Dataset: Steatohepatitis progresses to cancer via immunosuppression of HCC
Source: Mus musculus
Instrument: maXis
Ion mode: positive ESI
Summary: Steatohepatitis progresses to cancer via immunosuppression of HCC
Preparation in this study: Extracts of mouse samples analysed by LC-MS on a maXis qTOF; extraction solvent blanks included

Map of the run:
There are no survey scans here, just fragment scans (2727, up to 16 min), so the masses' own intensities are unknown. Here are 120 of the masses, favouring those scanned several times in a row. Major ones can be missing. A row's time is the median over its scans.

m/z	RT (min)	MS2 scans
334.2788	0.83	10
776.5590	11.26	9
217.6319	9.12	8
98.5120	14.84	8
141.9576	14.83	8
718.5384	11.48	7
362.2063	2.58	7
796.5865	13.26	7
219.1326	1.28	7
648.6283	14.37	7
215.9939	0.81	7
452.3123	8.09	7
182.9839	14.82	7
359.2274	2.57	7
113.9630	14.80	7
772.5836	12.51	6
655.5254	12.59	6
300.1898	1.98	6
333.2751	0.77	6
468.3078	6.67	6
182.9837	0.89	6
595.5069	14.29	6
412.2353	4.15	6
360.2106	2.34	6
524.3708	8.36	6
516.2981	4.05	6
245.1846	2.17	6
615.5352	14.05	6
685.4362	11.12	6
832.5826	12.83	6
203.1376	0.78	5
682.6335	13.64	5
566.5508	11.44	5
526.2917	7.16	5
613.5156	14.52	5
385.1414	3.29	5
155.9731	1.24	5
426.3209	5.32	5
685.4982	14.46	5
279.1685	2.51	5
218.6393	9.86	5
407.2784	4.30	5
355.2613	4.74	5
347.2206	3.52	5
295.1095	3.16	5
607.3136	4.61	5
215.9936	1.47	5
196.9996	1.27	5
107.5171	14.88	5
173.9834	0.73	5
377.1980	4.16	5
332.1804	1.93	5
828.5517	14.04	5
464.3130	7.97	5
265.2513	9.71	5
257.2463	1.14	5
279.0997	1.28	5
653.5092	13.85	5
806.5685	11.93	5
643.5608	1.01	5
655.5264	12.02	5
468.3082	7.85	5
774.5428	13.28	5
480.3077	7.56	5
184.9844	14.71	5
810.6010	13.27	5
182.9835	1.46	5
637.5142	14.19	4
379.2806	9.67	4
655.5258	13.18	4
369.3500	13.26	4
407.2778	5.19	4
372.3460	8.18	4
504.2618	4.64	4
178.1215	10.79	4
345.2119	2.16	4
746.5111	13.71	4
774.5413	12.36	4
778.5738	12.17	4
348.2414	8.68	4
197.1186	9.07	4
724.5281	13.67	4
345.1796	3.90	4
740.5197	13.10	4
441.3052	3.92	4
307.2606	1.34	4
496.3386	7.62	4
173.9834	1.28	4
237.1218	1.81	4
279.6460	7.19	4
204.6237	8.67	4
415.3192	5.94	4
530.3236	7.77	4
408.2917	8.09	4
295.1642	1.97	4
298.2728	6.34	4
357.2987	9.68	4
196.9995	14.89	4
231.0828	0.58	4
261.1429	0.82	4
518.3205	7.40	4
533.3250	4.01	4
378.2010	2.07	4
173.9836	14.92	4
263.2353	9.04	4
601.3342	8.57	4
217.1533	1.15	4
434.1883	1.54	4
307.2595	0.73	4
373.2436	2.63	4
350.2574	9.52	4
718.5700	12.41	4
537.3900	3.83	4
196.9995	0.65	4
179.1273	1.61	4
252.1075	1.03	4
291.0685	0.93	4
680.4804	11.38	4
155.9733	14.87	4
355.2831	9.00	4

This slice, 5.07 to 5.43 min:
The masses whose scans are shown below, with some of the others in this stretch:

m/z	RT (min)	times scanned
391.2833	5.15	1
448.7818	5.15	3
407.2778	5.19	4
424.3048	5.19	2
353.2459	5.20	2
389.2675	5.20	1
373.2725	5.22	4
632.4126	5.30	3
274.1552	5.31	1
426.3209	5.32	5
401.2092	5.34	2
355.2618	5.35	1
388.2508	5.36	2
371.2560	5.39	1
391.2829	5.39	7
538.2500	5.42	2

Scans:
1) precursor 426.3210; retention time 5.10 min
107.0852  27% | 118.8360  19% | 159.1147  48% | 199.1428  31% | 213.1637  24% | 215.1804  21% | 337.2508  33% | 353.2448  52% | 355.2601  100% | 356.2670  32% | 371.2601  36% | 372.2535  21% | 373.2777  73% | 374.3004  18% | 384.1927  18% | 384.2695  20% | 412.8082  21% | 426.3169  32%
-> Ion formula probably C24H44NO5+.

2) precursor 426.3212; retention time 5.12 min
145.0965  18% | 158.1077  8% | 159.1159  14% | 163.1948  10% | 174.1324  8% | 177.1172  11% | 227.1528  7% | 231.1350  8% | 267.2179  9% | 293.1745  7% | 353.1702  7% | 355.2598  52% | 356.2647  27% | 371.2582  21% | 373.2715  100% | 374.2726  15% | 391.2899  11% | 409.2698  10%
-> C24H44NO5+; most likely C24H40O5 as [M+NH4]+. No structure assigned. Estimated probability 0.95. Class: Steroids and steroid derivatives.
Assigned peaks: 373.2715 C24H37O3+ (loss of 2 H2O + NH3); 355.2598 C24H35O2+; 231.1350 C15H19O2+; 159.1159 C12H15+
Candidates for C24H40O5 [M+NH4]+, with the chance of each: Muricholic acid, CC(CCC(=O)O)C1CCC2C3C(O)C(O)C4CC(O)CCC4(C)C3CCC12C 0.26; 1,3,12-Trihydroxycholan-24-oic acid, CC(CCC(=O)O)C1CCC2C3CCC4CC(O)CC(O)C4(C)C3CC(O)C12C 0.08; cholic acid, CC(CCC(=O)O)C1CCC2C3C(O)CC4CC(O)CCC4(C)C3CC(O)C12C 0.08; 1beta,3alpha,7alpha-Trihydroxy-5beta-cholan-24-oic Acid, CC(CCC(=O)O)C1CCC2C3C(O)CC4CC(O)CC(O)C4(C)C3CCC12C 0.04; none of these 0.54

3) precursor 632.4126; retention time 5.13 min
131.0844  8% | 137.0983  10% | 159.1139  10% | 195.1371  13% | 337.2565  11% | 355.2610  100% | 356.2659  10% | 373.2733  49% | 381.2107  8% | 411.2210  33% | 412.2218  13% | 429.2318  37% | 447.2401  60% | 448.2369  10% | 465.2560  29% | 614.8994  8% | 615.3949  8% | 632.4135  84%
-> Ion formula probably C36H58NO8+. This scan alone may not settle the call. Estimated probability 0.77.
Assigned peaks: 632.4135 C36H58NO8+ precursor; 373.2733 C24H37O3+; 355.2610 C24H35O2+; 337.2565 C17H37O6+; 195.1371 C12H19O2+; 131.0844 C10H11+

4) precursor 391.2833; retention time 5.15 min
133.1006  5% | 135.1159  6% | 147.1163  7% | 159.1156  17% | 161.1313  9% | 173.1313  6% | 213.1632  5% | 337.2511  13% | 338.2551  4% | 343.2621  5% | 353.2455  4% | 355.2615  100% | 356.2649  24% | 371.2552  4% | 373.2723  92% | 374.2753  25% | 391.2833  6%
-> The ion is C24H39O4+. Estimated probability 1.00. Class: Steroids and steroid derivatives.
Assigned peaks: 391.2833 C24H39O4+ precursor; 373.2723 C24H37O3+ (loss of H2O); 355.2615 C24H35O2+ (loss of 2 H2O); 343.2621 C23H35O2+ (loss of CH4O2); 337.2511 C24H33O+ (loss of 3 H2O); 213.1632 C16H21+; 173.1313 C13H17+; 161.1313 C12H17+; 159.1156 C12H15+; 147.1163 C11H15+; 135.1159 C10H15+; 133.1006 C10H13+

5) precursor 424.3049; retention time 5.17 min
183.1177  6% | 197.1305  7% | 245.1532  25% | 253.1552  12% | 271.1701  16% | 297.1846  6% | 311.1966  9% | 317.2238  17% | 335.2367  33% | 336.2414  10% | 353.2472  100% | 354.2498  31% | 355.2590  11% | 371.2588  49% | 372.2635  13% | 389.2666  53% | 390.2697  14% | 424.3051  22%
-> [M+NH4]+ of C24H38O5; probably 7-Ketodeoxycholic acid, CC(CCC(=O)O)C1CCC2C3C(=O)CC4CC(O)CCC4(C)C3CC(O)C12C or a near isomer. Estimated probability 0.82.
Assigned peaks: 424.3051 C24H42NO5+ precursor; 389.2666 C24H37O4+ (loss of H2O + NH3); 371.2588 C24H35O3+ (loss of 2 H2O + NH3); 353.2472 C24H33O2+; 335.2367 C24H31O+; 311.1966 C21H27O2+; 197.1305 C15H17+
Candidates for C24H38O5 [M+NH4]+, with the chance of each: 7-Ketodeoxycholic acid, CC(CCC(=O)O)C1CCC2C3C(=O)CC4CC(O)CCC4(C)C3CC(O)C12C 0.46; none of these 0.54

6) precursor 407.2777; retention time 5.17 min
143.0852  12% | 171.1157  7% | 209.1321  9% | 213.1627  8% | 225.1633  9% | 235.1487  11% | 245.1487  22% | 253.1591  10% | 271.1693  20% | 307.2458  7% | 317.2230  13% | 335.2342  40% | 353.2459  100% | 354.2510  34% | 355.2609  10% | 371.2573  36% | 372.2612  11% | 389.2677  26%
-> Appears at about the same time as scan 5, and together they fit one molecule, C24H38O5, as [M+NH4]+ there and [M+H]+ here. The ion is then C24H39O5+.
Assigned peaks: 389.2677 C24H37O4+ (loss of H2O); 371.2573 C24H35O3+ (loss of 2 H2O); 353.2459 C24H33O2+ (loss of 3 H2O); 335.2342 C24H31O+; 317.2230 C24H29+; 307.2458 C16H35O5+; 213.1627 C16H21+; 209.1321 C16H17+; 171.1157 C13H15+; 143.0852 C11H11+

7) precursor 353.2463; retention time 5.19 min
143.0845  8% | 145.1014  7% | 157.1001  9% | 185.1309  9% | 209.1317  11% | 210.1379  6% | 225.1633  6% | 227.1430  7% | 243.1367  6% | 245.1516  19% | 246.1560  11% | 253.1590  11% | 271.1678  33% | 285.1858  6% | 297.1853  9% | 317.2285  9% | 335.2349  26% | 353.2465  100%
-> The ion is C24H33O2+. May be an in-source fragment. Estimated probability 1.00.
Assigned peaks: 353.2465 C24H33O2+ precursor; 335.2349 C24H31O+ (loss of H2O); 297.1853 C20H25O2+ (loss of C4H8); 285.1858 C19H25O2+ (loss of C5H8); 271.1678 C18H23O2+ (loss of C6H10); 253.1590 C18H21O+; 245.1516 C16H21O2+; 243.1367 C16H19O2+; 227.1430 C16H19O+; 225.1633 C17H21+; 209.1317 C16H17+; 185.1309 C14H17+; 157.1001 C12H13+; 145.1014 C11H13+; 143.0845 C11H11+

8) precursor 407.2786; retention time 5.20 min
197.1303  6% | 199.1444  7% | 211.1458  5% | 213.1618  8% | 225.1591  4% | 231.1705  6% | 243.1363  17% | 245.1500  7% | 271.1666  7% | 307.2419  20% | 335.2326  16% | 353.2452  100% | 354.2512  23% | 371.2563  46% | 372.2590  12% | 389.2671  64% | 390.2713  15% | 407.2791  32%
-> Comes out with scan 5, and together they fit one molecule, C24H38O5, as [M+NH4]+ there and [M+H]+ here. Without that clue: C24H38O5, [M+H]+: 3-alpha-7-beta-12-keto or an isomer (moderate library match). CC(CCC(=O)O)C1CCC2C3C(O)CC4CC(O)CCC4(C)C3CC(=O)C12C.
Assigned peaks: 407.2791 C24H39O5+ precursor; 389.2671 C24H37O4+ (loss of H2O); 371.2563 C24H35O3+ (loss of 2 H2O); 353.2452 C24H33O2+ (loss of 3 H2O); 335.2326 C24H31O+; 307.2419 C23H31+; 213.1618 C16H21+; 211.1458 C16H19+; 197.1303 C15H17+

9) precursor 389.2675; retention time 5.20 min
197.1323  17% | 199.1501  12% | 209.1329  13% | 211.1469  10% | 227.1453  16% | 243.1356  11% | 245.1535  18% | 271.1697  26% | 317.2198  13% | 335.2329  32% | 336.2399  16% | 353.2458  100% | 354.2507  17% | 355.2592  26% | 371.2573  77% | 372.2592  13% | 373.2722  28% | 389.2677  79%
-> The ion is C24H37O4+. Estimated probability 1.00.
Assigned peaks: 389.2677 C24H37O4+ precursor; 371.2573 C24H35O3+ (loss of H2O); 353.2458 C24H33O2+ (loss of 2 H2O); 335.2329 C24H31O+ (loss of 3 H2O); 271.1697 C18H23O2+; 245.1535 C16H21O2+; 243.1356 C16H19O2+; 211.1469 C16H19+; 209.1329 C16H17+; 197.1323 C15H17+

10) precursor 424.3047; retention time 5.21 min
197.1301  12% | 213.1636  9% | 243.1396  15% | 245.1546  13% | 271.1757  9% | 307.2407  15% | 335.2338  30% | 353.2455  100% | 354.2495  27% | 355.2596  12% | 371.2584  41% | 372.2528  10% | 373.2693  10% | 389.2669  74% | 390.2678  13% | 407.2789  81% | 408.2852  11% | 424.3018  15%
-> [M+NH4]+ of C24H38O5; probably 3-alpha-7-beta-12-keto, CC(CCC(=O)O)C1CCC2C3C(O)CC4CC(O)CCC4(C)C3CC(=O)C12C or a near isomer. Estimated probability 0.87.
Assigned peaks: 424.3018 C24H42NO5+ precursor; 407.2789 C24H39O5+ (loss of NH3); 389.2669 C24H37O4+ (loss of H2O + NH3); 372.2528 C23H34NO3+; 371.2584 C24H35O3+ (loss of 2 H2O + NH3); 353.2455 C24H33O2+; 335.2338 C24H31O+; 307.2407 C23H31+; 213.1636 C16H21+; 197.1301 C15H17+
Candidates for C24H38O5 [M+NH4]+, with the chance of each: 3-alpha-7-beta-12-keto, CC(CCC(=O)O)C1CCC2C3C(O)CC4CC(O)CCC4(C)C3CC(=O)C12C 0.48; 3alpha,12beta-Dihydroxy-11-oxo-5beta-cholan-24-oic Acid, CC(CCC(=O)O)C1CCC2C3CCC4CC(O)CCC4(C)C3C(=O)C(O)C12C 0.03; none of these 0.49

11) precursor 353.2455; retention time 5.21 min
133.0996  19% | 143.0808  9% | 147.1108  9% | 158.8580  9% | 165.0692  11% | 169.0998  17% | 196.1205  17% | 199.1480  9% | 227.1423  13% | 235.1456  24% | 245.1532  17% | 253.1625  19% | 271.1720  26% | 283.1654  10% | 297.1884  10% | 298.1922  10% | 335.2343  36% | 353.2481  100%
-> Ion formula probably C24H33O2+.

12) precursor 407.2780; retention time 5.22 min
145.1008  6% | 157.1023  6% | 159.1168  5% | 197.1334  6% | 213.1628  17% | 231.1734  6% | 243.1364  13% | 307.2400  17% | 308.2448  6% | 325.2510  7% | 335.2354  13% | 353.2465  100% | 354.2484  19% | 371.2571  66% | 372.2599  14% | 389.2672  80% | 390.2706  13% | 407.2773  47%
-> Appears at about the same time as scan 5, and the two masses fit one molecule, C24H38O5, as [M+NH4]+ there and [M+H]+ here. Without that clue: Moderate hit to 3-alpha-7-beta-12-keto, CC(CCC(=O)O)C1CCC2C3C(O)CC4CC(O)CCC4(C)C3CC(=O)C12C; C24H38O5 as [M+H]+. The formula is firmer than the structure.
Assigned peaks: 407.2773 C24H39O5+ precursor; 389.2672 C24H37O4+ (loss of H2O); 371.2571 C24H35O3+ (loss of 2 H2O); 353.2465 C24H33O2+ (loss of 3 H2O); 335.2354 C24H31O+; 325.2510 C23H33O+; 307.2400 C23H31+; 231.1734 C16H23O+; 213.1628 C16H21+; 159.1168 C12H15+; 145.1008 C11H13+

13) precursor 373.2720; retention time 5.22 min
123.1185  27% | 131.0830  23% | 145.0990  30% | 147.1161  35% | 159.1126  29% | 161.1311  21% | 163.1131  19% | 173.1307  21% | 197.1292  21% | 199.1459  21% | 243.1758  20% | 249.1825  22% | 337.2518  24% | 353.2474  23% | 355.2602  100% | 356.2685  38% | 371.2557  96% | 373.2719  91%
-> The ion is C24H37O3+.

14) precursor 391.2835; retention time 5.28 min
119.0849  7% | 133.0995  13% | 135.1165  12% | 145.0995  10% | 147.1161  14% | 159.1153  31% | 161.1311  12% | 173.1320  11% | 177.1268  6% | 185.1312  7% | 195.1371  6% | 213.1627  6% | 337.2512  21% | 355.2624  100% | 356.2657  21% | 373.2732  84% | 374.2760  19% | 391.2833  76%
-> The ion is C24H39O4+. Estimated probability 1.00. Class: Steroids and steroid derivatives.
Assigned peaks: 391.2833 C24H39O4+ precursor; 373.2732 C24H37O3+ (loss of H2O); 355.2624 C24H35O2+ (loss of 2 H2O); 337.2512 C24H33O+ (loss of 3 H2O); 213.1627 C16H21+; 195.1371 C12H19O2+; 185.1312 C14H17+; 177.1268 C12H17O+; 173.1320 C13H17+; 161.1311 C12H17+; 159.1153 C12H15+; 147.1161 C11H15+; 145.0995 C11H13+; 135.1165 C10H15+; 133.0995 C10H13+; 119.0849 C9H11+

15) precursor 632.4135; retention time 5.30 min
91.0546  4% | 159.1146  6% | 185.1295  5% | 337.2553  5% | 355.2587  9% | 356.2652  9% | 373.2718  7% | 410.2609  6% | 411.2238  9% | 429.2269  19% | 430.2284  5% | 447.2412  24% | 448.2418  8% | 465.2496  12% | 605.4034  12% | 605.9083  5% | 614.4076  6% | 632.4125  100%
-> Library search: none. Formula: undetermined. Mass differences fit HCN to 605.4034. Small ions: 91.0546 C7H7+.

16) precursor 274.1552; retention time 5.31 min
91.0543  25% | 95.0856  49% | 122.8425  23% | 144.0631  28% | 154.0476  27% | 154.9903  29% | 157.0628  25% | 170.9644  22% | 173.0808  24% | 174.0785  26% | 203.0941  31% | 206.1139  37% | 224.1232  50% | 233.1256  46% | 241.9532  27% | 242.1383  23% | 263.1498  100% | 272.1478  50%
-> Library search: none. Formula: undetermined. Small ions: 95.0856 C7H11+, 91.0543 C7H7+.

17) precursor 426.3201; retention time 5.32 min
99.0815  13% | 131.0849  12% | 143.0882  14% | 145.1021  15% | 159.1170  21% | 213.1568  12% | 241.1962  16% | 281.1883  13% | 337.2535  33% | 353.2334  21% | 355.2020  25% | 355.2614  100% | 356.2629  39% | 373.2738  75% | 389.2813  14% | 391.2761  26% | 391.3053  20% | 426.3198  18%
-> Tentatively cholic acid, CC(CCC(=O)O)C1CCC2C3C(O)CC4CC(O)CCC4(C)C3CC(O)C12C or a related isomer (C24H40O5, [M+NH4]+). Estimated probability 0.56. Class: Steroids and steroid derivatives.
Assigned peaks: 426.3198 C24H44NO5+ precursor; 373.2738 C24H37O3+ (loss of 2 H2O + NH3); 355.2614 C24H35O2+; 353.2334 C20H33O5+ (loss of C4H11N); 337.2535 C24H33O+; 159.1170 C12H15+; 131.0849 C10H11+

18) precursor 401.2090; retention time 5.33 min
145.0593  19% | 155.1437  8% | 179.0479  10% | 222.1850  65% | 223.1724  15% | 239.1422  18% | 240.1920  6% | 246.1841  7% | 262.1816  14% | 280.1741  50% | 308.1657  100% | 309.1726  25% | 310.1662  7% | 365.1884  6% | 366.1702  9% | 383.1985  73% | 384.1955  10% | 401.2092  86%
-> C19H33N2O5S+; most likely C19H32N2O5S as [M+H]+. No structure assigned. Estimated probability 0.80.
Assigned peaks: 401.2092 C19H33N2O5S+ precursor; 383.1985 C19H31N2O4S+ (loss of H2O); 366.1702 C19H28NO4S+ (loss of H2O + NH3); 365.1884 C19H29N2O3S+ (loss of 2 H2O); 310.1662 C13H28NO5S+ (loss of C6H5N); 309.1726 C14H29O5S+ (loss of C5H4N2); 308.1657 C17H26NO2S+ (loss of C2H7NO3); 262.1816 C13H28NO2S+; 246.1841 C16H24NO+; 222.1850 C14H24NO+; 145.0593 C5H9N2O3+

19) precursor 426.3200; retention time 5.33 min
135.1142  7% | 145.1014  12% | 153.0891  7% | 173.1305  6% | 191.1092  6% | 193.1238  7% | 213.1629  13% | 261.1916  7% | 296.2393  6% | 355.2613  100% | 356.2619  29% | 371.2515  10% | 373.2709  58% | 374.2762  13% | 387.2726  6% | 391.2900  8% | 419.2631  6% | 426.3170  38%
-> Tentatively cholic acid, CC(CCC(=O)O)C1CCC2C3C(O)CC4CC(O)CCC4(C)C3CC(O)C12C or a related isomer (C24H40O5, [M+NH4]+). Estimated probability 0.56. Class: Steroids and steroid derivatives.
Assigned peaks: 426.3170 C24H44NO5+ precursor; 373.2709 C24H37O3+ (loss of 2 H2O + NH3); 355.2613 C24H35O2+; 213.1629 C16H21+; 173.1305 C13H17+; 153.0891 C9H13O2+; 145.1014 C11H13+
Candidates for C24H40O5 [M+NH4]+, with the chance of each: cholic acid, CC(CCC(=O)O)C1CCC2C3C(O)CC4CC(O)CCC4(C)C3CC(O)C12C 0.08; 1,3,12-Trihydroxycholan-24-oic acid, CC(CCC(=O)O)C1CCC2C3CCC4CC(O)CC(O)C4(C)C3CC(O)C12C 0.05; avicholic acid, CC(CCC(=O)O)C1C(O)CC2C3C(O)CC4CC(O)CCC4(C)C3CCC21C 0.04; 1beta,3alpha,7alpha-Trihydroxy-5beta-cholan-24-oic Acid, CC(CCC(=O)O)C1CCC2C3C(O)CC4CC(O)CC(O)C4(C)C3CCC12C 0.04; none of these 0.79

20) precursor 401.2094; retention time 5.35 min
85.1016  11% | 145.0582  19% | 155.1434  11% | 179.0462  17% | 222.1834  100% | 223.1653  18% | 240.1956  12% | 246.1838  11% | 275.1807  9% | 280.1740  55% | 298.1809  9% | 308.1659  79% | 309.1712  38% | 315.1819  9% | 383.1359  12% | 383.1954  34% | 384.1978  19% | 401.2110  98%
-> C19H33N2O5S+; most likely C19H32N2O5S as [M+H]+. No structure assigned. Estimated probability 0.77.
Assigned peaks: 401.2110 C19H33N2O5S+ precursor; 383.1954 C19H31N2O4S+ (loss of H2O); 308.1659 C17H26NO2S+ (loss of C2H7NO3); 280.1740 C16H26NOS+; 275.1807 C18H27S+; 246.1838 C16H24NO+; 240.1956 C14H26NO2+; 223.1653 C9H23N2O4+; 222.1834 C14H24NO+; 179.0462 C5H11N2O3S+; 155.1434 C10H19O+; 85.1016 C6H13+

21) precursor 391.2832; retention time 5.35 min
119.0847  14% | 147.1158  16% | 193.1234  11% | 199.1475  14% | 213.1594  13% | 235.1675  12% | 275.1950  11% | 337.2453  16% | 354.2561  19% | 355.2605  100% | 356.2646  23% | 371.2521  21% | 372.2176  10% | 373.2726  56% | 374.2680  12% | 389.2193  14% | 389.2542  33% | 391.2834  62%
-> The ion is C24H39O4+. Estimated probability 1.00. Class: Steroids and steroid derivatives.
Assigned peaks: 391.2834 C24H39O4+ precursor; 373.2726 C24H37O3+ (loss of H2O); 355.2605 C24H35O2+ (loss of 2 H2O); 235.1675 C15H23O2+; 199.1475 C15H19+; 147.1158 C11H15+; 119.0847 C9H11+

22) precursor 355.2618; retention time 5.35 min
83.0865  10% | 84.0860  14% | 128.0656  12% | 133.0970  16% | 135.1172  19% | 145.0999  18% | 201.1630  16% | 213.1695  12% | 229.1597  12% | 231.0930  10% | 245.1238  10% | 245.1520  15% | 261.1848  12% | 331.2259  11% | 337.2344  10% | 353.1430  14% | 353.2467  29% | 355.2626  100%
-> Ion formula probably C24H35O2+.

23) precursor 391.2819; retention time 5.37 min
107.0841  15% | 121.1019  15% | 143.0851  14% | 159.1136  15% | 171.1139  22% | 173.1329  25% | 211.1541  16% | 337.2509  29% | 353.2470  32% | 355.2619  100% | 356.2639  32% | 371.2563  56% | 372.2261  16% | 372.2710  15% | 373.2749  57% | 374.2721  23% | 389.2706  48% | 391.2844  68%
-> The ion is C24H39O4+.

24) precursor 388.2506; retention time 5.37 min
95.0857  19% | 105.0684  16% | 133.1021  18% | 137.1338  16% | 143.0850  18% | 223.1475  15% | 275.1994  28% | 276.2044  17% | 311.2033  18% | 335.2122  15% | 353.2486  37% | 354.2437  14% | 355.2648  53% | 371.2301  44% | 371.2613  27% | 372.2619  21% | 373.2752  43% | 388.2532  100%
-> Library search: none. Formula: undetermined. Small ions: 143.0850 C11H11+, 95.0857 C7H11+.

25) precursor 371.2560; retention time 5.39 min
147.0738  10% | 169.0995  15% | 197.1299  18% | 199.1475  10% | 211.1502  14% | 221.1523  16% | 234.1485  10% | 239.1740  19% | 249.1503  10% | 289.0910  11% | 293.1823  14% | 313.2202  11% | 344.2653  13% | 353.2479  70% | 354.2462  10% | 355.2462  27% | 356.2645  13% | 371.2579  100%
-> The ion is C24H35O3+.

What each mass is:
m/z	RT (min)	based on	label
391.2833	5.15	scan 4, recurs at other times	C24H39O4+ (perhaps background, or a peak's tail)
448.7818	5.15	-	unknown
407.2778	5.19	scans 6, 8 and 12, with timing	tentatively 3-alpha-7-beta-12-keto or an isomer, C24H38O5 [M+H]+, though it may just be [M+H]+ of the molecule that gives 424.3048 (likely 7-Ketodeoxycholic acid or an isomer)
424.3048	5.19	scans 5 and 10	likely 7-Ketodeoxycholic acid or an isomer, C24H38O5 [M+NH4]+
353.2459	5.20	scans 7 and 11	C24H33O2+
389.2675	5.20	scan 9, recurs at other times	C24H37O4+ (perhaps background, or a peak's tail)
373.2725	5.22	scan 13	probably C24H37O3+
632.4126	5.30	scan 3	tentatively C36H58NO8+
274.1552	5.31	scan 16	unknown
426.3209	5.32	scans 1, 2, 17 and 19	tentatively cholic acid or an isomer, C24H40O5 [M+NH4]+
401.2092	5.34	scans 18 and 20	probably C19H32N2O5S [M+H]+
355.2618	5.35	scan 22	tentatively C24H35O2+
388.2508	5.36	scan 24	unknown
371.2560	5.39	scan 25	probably C24H35O3+
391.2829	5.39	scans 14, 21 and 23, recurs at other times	C24H39O4+ (perhaps background, or a peak's tail)
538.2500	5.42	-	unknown